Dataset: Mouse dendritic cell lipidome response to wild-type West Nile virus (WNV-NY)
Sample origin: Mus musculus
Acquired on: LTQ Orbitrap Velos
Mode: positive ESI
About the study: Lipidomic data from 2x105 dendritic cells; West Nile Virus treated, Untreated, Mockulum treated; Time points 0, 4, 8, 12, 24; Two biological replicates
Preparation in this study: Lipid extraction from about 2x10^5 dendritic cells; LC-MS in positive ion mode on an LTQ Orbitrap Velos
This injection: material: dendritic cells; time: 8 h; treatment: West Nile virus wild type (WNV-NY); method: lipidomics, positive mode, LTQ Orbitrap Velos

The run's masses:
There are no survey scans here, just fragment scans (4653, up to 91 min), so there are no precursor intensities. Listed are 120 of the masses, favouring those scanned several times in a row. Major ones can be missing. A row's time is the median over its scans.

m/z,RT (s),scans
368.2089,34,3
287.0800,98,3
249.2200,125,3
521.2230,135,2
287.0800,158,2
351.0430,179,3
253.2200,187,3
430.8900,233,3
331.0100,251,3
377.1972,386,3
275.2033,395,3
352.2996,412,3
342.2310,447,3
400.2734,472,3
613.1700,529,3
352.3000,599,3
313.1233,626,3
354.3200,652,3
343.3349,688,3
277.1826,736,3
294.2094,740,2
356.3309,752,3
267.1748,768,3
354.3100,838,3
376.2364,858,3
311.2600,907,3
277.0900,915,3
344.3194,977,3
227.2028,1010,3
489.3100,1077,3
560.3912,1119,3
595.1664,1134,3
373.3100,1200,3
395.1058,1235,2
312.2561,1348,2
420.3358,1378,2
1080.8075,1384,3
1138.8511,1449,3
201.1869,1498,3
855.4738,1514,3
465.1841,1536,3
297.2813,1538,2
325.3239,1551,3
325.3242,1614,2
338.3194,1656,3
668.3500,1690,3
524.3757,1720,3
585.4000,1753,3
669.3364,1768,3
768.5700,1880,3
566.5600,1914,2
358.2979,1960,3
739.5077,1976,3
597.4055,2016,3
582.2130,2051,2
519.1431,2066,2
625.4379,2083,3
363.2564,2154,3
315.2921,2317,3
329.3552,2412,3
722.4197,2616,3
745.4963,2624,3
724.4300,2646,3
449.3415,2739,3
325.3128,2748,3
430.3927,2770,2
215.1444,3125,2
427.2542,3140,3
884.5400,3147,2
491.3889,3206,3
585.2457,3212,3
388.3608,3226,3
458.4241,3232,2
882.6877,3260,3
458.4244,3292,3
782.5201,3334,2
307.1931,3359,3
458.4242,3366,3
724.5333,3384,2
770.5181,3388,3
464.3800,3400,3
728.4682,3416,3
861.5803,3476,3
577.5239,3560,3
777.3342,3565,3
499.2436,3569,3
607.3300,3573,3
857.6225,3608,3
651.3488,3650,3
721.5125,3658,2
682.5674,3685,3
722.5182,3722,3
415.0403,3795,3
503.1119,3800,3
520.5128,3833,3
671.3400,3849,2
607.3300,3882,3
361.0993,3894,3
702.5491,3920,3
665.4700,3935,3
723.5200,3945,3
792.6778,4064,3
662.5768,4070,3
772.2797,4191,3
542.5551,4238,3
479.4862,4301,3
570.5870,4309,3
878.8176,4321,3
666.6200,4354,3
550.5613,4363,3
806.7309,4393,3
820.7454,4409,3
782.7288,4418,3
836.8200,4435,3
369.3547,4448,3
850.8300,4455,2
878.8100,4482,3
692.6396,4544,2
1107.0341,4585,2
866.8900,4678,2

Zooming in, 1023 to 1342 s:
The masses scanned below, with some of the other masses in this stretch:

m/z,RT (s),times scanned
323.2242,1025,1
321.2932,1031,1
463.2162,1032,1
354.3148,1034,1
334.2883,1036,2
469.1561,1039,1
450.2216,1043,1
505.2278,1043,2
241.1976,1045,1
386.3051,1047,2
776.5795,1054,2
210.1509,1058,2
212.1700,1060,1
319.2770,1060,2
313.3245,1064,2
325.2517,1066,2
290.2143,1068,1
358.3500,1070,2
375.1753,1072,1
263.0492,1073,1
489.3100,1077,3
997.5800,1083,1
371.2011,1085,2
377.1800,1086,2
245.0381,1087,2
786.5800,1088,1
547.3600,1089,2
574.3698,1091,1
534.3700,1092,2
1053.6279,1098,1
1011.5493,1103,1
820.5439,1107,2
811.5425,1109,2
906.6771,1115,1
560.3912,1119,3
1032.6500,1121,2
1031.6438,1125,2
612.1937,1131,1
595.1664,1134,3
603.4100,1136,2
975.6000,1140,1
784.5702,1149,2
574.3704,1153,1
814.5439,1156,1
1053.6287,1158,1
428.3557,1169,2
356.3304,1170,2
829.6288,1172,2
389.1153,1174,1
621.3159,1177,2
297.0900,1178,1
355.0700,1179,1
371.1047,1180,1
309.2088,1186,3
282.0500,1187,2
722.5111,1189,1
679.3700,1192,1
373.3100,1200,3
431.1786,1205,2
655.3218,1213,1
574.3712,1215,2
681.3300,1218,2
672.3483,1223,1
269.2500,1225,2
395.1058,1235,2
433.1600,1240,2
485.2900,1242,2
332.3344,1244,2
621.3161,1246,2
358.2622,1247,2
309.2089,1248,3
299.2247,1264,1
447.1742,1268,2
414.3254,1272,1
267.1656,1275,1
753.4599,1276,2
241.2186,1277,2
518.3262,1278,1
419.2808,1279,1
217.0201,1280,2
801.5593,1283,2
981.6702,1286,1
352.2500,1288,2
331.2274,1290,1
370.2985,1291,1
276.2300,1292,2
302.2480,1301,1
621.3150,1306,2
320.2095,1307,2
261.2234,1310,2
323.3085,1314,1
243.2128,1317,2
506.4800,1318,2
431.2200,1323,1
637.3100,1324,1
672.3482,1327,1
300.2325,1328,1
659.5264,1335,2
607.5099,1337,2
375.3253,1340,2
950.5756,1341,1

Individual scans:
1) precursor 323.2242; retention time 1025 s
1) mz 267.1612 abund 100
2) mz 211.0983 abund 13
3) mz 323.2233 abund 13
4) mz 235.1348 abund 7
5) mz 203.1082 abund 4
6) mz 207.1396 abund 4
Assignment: Ion C19H31O4+, likely [M+H]+ of C19H30O4; structure open. Confidence 0.86.
Annotated peaks: m/z 323.2233 C19H31O4+ (precursor); m/z 267.1612 C15H23O4+ (C4H8 lost); m/z 235.1348 C14H19O3+ (C5H12O lost); m/z 211.0983 C11H15O4+ (C8H16 lost); m/z 207.1396 C13H19O2+ (C6H12O2 lost)

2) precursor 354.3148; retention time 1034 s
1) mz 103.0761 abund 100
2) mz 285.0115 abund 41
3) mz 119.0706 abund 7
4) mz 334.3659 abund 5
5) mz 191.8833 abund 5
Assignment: By mass alone: 119.0706 C5H11O3+, 103.0761 C5H11O2+.

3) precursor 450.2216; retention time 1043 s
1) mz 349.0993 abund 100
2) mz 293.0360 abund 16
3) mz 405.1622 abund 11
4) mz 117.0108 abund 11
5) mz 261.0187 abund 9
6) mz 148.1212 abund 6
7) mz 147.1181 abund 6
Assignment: Neutral losses: C2H7N to 405.1622. By mass alone: 147.1181 C11H15+.

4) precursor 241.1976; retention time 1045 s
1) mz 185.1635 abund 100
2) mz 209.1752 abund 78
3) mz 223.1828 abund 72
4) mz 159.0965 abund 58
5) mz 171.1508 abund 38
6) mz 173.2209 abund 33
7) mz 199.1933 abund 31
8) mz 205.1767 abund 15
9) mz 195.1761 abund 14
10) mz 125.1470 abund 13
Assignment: Neutral losses: 2 H2O to 205.1767.

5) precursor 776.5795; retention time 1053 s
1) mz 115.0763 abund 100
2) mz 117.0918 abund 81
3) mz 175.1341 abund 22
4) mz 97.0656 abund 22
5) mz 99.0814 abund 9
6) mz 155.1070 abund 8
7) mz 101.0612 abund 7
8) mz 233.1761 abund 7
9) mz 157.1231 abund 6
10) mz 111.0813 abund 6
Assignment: By mass alone: 117.0918 C6H13O2+, 115.0763 C6H11O2+, 111.0813 C7H11O+, 99.0814 C6H11O+, 97.0656 C6H9O+.

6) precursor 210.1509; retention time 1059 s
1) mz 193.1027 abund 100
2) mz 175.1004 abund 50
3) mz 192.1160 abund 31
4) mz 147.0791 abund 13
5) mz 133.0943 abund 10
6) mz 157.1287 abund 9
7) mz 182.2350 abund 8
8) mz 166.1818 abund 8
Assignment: Ion formula probably C12H20NO2+. Some main peaks are unassigned, so the spectrum may be mixed.

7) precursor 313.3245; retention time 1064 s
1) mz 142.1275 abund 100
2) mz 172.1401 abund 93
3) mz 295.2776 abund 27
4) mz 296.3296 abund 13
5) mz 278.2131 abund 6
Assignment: Ion formula C19H41N2O+; adduct and structure open. This scan alone may not settle the call. Some main peaks are unassigned, so the spectrum may be mixed.

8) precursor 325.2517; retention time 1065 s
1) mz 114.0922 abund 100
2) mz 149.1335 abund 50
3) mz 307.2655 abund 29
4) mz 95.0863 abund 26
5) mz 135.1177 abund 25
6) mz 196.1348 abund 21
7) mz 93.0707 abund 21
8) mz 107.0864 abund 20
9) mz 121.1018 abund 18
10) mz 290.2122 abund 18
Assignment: By mass alone: 149.1335 C11H17+, 135.1177 C10H15+, 121.1018 C9H13+, 114.0922 C6H12NO+, 107.0864 C8H11+, 95.0863 C7H11+, 93.0707 C7H9+. Ranked ion formulas (unconfirmed): C18H33N2O3+ 0.44.

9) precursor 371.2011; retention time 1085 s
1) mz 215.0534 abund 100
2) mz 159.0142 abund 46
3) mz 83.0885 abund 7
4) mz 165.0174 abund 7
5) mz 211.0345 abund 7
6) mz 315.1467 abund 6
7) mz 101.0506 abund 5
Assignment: Ion formula probably C19H32O5P+. This ion alone may not settle the call. Some main peaks are unassigned, so the spectrum may be mixed.

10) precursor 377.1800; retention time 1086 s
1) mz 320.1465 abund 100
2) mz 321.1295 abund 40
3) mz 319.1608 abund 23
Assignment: Ion formula probably C22H22FN4O+. Confidence 0.66.
Candidates for C22H21FN4O [M+H]+, with the chance of each: Pruvanserin, N#Cc1c[nH]c2c(C(=O)N3CCN(CCc4ccc(F)cc4)CC3)cccc12 21%; not listed 79%
Annotated peaks: m/z 321.1295 C19H16FN3O+•; m/z 320.1465 C21H19FNO+ (CH3N3 lost)

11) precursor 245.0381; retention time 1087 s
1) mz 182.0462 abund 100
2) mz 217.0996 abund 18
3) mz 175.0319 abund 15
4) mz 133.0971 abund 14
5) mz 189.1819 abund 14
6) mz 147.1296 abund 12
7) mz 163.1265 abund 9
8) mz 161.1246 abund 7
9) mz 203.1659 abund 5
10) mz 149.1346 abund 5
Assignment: Ion formula probably C13H10O3P+. This ion alone may not settle the call. Some main peaks are unassigned, so the spectrum may be mixed.

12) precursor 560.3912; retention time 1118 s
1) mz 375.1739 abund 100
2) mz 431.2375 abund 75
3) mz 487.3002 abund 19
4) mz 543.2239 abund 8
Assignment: Ranked ion formulas (unconfirmed): C33H55NO4P+ 0.27.

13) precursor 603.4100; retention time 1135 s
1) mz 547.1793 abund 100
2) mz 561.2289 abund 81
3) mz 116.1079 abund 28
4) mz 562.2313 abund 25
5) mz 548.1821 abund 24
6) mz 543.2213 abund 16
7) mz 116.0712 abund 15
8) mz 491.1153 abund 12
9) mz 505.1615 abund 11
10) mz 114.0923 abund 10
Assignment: By mass alone: 116.1079 C6H14NO+, 116.0712 C5H10NO2+, 114.0923 C6H12NO+.

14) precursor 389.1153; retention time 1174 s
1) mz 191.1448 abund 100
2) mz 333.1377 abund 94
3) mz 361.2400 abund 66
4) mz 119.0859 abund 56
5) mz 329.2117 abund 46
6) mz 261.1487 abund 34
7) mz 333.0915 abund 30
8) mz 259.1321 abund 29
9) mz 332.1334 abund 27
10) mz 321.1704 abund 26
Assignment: By mass alone: 119.0859 C9H11+.

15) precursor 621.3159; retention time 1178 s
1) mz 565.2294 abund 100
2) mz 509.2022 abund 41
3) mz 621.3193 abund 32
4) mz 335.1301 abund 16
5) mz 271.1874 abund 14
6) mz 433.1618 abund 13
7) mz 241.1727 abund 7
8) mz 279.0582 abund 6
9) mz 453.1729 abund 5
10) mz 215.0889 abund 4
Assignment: Ion formula C33H51O7P2+; adduct and structure open. This scan alone may not settle the call. Some main peaks are unassigned, so the spectrum may be mixed.

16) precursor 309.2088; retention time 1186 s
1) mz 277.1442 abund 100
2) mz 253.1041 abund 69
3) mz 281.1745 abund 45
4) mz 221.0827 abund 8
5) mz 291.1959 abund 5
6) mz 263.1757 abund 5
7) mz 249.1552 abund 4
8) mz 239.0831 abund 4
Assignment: Ion formula C18H29O4+; adduct and structure open. This scan alone may not settle the call. Some main peaks are unassigned, so the spectrum may be mixed.

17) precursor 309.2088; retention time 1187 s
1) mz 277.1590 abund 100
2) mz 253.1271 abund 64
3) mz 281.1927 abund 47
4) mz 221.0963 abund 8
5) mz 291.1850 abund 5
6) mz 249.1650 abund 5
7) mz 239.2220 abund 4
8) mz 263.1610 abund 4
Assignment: Ion formula C18H29O4+; adduct and structure open. This scan alone may not settle the call. Some main peaks are unassigned, so the spectrum may be mixed.

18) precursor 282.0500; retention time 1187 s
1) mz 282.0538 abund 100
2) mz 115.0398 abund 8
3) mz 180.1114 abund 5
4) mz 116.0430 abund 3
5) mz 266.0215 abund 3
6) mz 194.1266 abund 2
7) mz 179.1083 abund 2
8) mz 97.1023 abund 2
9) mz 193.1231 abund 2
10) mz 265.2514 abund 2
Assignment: By mass alone: 115.0398 C5H7O3+.

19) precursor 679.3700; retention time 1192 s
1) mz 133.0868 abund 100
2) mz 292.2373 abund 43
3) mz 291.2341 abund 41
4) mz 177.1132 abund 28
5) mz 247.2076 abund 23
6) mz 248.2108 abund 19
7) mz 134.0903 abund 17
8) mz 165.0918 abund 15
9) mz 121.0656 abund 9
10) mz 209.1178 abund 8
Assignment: By mass alone: 133.0868 C6H13O3+, 121.0656 C8H9O+. Possible markers: 133.0868 (polyethylene glycol unit). Ranked ion formulas (unconfirmed): C31H55N2O14+ 0.10.

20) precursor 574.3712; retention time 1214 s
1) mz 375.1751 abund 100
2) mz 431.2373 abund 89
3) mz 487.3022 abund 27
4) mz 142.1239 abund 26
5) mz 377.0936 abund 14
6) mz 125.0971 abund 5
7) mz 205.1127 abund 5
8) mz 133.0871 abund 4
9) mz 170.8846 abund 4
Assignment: By mass alone: 142.1239 C8H16NO+, 125.0971 C8H13O+. Ranked ion formulas (unconfirmed): C33H53NO5P+ 0.17.

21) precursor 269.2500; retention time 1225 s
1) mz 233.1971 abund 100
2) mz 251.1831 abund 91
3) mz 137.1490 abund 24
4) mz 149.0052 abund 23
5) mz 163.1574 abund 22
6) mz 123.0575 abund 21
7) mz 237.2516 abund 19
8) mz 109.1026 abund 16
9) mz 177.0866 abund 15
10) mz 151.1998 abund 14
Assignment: By mass alone: 109.1026 C8H13+.

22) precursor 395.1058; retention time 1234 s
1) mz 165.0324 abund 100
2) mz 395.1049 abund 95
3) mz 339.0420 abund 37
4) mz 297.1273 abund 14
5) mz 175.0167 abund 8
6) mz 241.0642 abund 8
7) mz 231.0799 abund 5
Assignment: Neutral losses: C4H8 to 339.0420, H3PO4 to 297.1273. Ranked ion formulas (unconfirmed): C15H25O8P2+ 0.24.

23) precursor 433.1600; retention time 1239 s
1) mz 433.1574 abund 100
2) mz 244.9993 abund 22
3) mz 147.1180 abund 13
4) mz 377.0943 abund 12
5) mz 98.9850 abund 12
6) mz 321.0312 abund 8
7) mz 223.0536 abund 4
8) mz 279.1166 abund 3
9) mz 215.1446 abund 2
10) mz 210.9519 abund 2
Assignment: By mass alone: 147.1180 C11H15+.

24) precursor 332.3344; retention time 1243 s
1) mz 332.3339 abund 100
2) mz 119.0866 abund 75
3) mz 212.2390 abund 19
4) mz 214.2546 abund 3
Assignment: [M]+ of C23H42N; probably dodecyl-[(4-ethylphenyl)methyl]-dimethylazanium, CCCCCCCCCCCC[N+](C)(C)Cc1ccc(CC)cc1 or a near isomer. Confidence 0.72.
Annotated peaks: m/z 332.3339 C23H42N+ (precursor); m/z 214.2546 C14H32N+ (C9H10 lost); m/z 212.2390 C14H30N+ (C9H12 lost); m/z 119.0866 C9H11+

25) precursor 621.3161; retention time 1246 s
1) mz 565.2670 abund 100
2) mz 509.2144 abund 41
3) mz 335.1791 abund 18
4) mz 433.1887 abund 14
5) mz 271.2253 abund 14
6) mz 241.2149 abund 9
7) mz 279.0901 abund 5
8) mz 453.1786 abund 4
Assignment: Ion formula C33H51O7P2+; adduct and structure open. This scan alone may not settle the call.

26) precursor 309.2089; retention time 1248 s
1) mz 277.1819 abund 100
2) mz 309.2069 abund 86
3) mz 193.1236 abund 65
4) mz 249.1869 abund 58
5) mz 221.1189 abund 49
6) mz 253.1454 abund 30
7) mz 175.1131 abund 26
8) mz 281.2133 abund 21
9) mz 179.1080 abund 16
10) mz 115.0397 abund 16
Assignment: Ion C18H29O4+, likely [M+H]+ of C18H28O4; structure open. Confidence 0.74.
Annotated peaks: m/z 309.2069 C18H29O4+ (precursor); m/z 281.2133 C17H29O3+ (CO lost); m/z 277.1819 C17H25O3+ (CH4O lost); m/z 253.1454 C14H21O4+ (C4H8 lost); m/z 249.1869 C16H25O2+ (C2H4O2 lost); m/z 221.1189 C13H17O3+ (C5H12O lost); m/z 193.1236 C12H17O2+ (C6H12O2 lost); m/z 179.1080 C11H15O2+ (C7H14O2 lost); m/z 175.1131 C12H15O+ (C6H14O3 lost); m/z 115.0397 C5H7O3+ (C13H22O lost)

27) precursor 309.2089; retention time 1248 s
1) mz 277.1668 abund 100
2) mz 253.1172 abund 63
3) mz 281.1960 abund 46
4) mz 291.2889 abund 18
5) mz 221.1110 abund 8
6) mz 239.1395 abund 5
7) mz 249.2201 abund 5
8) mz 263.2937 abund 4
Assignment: Ion formula C18H29O4+; adduct and structure open. This scan alone may not settle the call. Some main peaks are unassigned, so the spectrum may be mixed.

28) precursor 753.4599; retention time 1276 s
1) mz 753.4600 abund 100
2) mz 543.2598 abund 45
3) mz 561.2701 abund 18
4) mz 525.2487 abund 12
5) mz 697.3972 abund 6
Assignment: Neutral losses: C4H8 to 697.3972. Ranked ion formulas (unconfirmed): C39H65N2O12+ 0.29; C42H66NaO10+ 0.10.

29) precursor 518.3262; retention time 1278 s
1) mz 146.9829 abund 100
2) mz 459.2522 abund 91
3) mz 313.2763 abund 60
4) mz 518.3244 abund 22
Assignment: Tentatively the lipid LPC 16:0 (C24H50NO7P, [M+Na]+). Confidence 0.64.
Annotated peaks: m/z 518.3244 C24H50NNaO7P+ (precursor); m/z 459.2522 C21H41NaO7P+ (C3H9N lost); m/z 313.2763 C19H37O3+; m/z 146.9829 C2H5NaO4P+

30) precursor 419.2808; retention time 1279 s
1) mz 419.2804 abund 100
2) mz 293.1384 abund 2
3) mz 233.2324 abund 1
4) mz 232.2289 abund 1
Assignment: Ion formula probably C23H40NaO5+.

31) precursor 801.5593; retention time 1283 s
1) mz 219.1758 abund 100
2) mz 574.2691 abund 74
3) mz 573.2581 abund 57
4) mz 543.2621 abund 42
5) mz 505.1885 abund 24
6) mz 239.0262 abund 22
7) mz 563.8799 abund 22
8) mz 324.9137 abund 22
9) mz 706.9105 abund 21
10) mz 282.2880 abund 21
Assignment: Tentatively Irganox 3114, CC(C)(C)c1cc(Cn2c(=O)n(Cc3cc(C(C)(C)C)c(O)c(C(C)(C)C)c3)c(=O)n(Cc3cc(C(C)(C)C)c(O)c(C(C)(C)C)c3)c2=O)cc(C(C)(C)C)c1O (C48H69N3O6, [M+NH4]+).

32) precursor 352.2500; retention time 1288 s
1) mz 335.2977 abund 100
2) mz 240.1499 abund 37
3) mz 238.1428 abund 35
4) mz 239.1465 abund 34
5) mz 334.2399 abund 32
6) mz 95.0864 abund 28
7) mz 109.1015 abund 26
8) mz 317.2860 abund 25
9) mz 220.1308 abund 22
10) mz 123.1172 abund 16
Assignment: Neutral losses: H2O to 334.2399. By mass alone: 123.1172 C9H15+, 109.1015 C8H13+, 95.0864 C7H11+.

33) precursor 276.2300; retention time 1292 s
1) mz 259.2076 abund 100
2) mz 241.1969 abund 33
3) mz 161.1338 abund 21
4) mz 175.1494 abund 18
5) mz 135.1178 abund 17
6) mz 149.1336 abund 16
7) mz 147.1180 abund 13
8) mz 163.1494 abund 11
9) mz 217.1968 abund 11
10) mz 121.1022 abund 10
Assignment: Unassigned.

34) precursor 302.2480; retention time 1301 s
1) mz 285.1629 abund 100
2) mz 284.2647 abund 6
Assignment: Ion formula probably C18H33NNaO+. This ion alone may not settle the call. Some main peaks are unassigned, so the spectrum may be mixed.

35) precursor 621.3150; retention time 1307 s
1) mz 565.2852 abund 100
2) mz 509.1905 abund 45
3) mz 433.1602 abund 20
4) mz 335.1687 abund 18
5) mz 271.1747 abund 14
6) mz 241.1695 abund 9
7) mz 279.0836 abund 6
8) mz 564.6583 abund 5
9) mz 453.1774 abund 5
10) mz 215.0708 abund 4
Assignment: Ion formula C33H51O7P2+; adduct and structure open. This scan alone may not settle the call.

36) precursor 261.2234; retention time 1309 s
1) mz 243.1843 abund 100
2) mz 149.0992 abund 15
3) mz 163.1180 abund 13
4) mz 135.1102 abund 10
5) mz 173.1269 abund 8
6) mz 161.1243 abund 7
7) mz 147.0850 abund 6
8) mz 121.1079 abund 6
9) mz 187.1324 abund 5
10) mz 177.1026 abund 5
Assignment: Ion formula probably C18H29O+. This ion alone may not settle the call. Some main peaks are unassigned, so the spectrum may be mixed.

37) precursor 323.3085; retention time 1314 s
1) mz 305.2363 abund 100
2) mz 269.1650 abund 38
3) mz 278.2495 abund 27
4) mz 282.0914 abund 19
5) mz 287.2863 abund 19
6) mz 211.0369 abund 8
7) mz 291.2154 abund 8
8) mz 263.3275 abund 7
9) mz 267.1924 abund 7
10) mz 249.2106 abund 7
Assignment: Neutral losses: 2 H2O to 287.2863, C2H7N to 278.2495.

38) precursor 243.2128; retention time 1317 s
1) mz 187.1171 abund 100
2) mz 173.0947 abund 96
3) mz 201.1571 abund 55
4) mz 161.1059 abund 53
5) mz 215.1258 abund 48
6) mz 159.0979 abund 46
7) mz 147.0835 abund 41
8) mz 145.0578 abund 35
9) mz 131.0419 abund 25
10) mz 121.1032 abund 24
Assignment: Ion formula probably C18H27+. This ion alone may not settle the call. Some main peaks are unassigned, so the spectrum may be mixed.

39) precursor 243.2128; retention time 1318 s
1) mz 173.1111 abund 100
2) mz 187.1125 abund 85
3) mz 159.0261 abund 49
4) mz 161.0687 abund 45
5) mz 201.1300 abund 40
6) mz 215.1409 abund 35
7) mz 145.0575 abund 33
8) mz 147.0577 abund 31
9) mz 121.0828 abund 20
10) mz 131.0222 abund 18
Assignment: Ion formula probably C18H27+. This ion alone may not settle the call. Some main peaks are unassigned, so the spectrum may be mixed.

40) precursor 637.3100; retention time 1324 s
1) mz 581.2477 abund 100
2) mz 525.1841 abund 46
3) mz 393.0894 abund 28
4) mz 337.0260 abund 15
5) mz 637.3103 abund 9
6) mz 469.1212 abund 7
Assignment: Neutral losses: C4H8 to 581.2477. Ranked ion formulas (unconfirmed): C33H51O8P2+ 0.22.

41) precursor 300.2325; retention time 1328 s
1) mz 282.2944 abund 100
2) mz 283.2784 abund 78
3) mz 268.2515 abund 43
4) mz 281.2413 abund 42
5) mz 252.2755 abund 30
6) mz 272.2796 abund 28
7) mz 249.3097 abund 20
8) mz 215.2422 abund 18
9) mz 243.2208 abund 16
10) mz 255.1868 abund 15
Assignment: Ion formula probably C18H31NNaO+. This ion alone may not settle the call.

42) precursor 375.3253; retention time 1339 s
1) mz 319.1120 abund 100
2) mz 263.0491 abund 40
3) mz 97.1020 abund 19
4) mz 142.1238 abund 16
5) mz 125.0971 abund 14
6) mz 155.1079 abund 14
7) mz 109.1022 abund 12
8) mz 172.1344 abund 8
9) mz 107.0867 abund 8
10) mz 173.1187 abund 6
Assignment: By mass alone: 173.1187 C9H17O3+, 172.1344 C9H18NO2+, 155.1079 C9H15O2+, 142.1238 C8H16NO+, 125.0971 C8H13O+, 109.1022 C8H13+, 107.0867 C8H11+, 97.1020 C7H13+.

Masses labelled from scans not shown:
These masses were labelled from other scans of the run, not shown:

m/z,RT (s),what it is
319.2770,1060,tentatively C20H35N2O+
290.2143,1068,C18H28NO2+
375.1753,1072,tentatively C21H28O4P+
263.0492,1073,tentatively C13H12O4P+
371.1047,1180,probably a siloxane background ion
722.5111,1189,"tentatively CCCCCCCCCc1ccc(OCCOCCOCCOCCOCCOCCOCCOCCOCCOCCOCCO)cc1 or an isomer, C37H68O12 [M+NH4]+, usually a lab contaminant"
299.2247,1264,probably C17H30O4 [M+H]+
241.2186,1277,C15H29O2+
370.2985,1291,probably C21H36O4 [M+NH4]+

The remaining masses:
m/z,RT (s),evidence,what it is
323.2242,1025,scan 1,probably C19H30O4 [M+H]+
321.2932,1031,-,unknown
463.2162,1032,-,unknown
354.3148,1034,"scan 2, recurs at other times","unknown (perhaps background, or a peak's tail)"
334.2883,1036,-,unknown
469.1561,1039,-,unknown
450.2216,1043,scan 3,unknown
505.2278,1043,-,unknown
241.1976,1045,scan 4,unknown
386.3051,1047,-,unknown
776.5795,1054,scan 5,unknown
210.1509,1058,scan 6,tentatively C12H20NO2+ (the spectrum may be mixed)
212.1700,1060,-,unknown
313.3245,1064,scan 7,probably C19H41N2O+ (the spectrum may be mixed)
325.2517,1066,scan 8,unknown
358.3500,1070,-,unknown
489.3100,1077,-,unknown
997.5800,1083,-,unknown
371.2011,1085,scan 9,tentatively C19H32O5P+ (the spectrum may be mixed)
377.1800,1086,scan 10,tentatively C22H22FN4O+
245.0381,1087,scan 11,tentatively C13H10O3P+ (the spectrum may be mixed)
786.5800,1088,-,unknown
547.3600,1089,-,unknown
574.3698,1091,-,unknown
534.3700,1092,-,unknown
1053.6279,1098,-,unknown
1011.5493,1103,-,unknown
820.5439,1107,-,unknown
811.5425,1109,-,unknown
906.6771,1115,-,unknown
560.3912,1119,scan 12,unknown
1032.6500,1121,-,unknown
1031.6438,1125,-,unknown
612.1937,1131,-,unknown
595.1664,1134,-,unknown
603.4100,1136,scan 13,unknown
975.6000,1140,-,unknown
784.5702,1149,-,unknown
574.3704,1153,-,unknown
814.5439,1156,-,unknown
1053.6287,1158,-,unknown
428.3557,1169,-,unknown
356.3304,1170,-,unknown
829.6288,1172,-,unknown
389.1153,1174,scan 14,unknown
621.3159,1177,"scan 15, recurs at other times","probably C33H51O7P2+ (the spectrum may be mixed) (perhaps background, or a peak's tail)"
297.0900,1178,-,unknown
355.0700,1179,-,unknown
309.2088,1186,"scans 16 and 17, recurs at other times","probably C18H29O4+ (the spectrum may be mixed) (perhaps background, or a peak's tail)"
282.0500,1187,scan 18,unknown
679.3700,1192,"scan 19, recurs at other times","unknown (perhaps background, or a peak's tail)"
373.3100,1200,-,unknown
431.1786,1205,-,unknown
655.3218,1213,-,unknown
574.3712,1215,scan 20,unknown
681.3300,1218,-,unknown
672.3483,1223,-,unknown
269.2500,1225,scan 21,unknown
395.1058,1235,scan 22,unknown
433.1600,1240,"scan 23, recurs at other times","unknown (perhaps background, or a peak's tail)"
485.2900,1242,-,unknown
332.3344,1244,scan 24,"likely dodecyl-[(4-ethylphenyl)methyl]-dimethylazanium or an isomer, C23H42N [M]+, usually a lab contaminant"
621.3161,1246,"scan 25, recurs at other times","probably C33H51O7P2+ (perhaps background, or a peak's tail)"
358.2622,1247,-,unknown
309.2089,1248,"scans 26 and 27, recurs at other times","probably C18H28O4 [M+H]+ (perhaps background, or a peak's tail)"
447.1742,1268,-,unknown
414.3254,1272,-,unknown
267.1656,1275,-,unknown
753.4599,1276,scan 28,unknown
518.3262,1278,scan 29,"tentatively LPC 16:0, C24H50NO7P [M+Na]+"
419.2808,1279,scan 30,tentatively C23H40NaO5+
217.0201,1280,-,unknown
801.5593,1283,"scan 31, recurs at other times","tentatively Irganox 3114, C48H69N3O6 [M+NH4]+, usually a lab contaminant (perhaps background, or a peak's tail)"
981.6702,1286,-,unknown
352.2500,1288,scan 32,unknown
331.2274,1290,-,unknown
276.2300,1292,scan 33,unknown
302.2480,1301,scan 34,tentatively C18H33NNaO+ (the spectrum may be mixed)
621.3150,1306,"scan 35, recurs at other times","probably C33H51O7P2+ (perhaps background, or a peak's tail)"
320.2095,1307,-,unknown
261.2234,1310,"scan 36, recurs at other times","tentatively C18H29O+ (the spectrum may be mixed) (perhaps background, or a peak's tail)"
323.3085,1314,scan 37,unknown
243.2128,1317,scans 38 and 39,tentatively C18H27+ (the spectrum may be mixed)
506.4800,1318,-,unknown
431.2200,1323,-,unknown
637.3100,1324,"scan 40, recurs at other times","unknown (perhaps background, or a peak's tail)"
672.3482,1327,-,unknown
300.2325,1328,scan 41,tentatively C18H31NNaO+
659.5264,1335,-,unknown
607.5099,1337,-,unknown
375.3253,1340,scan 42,unknown
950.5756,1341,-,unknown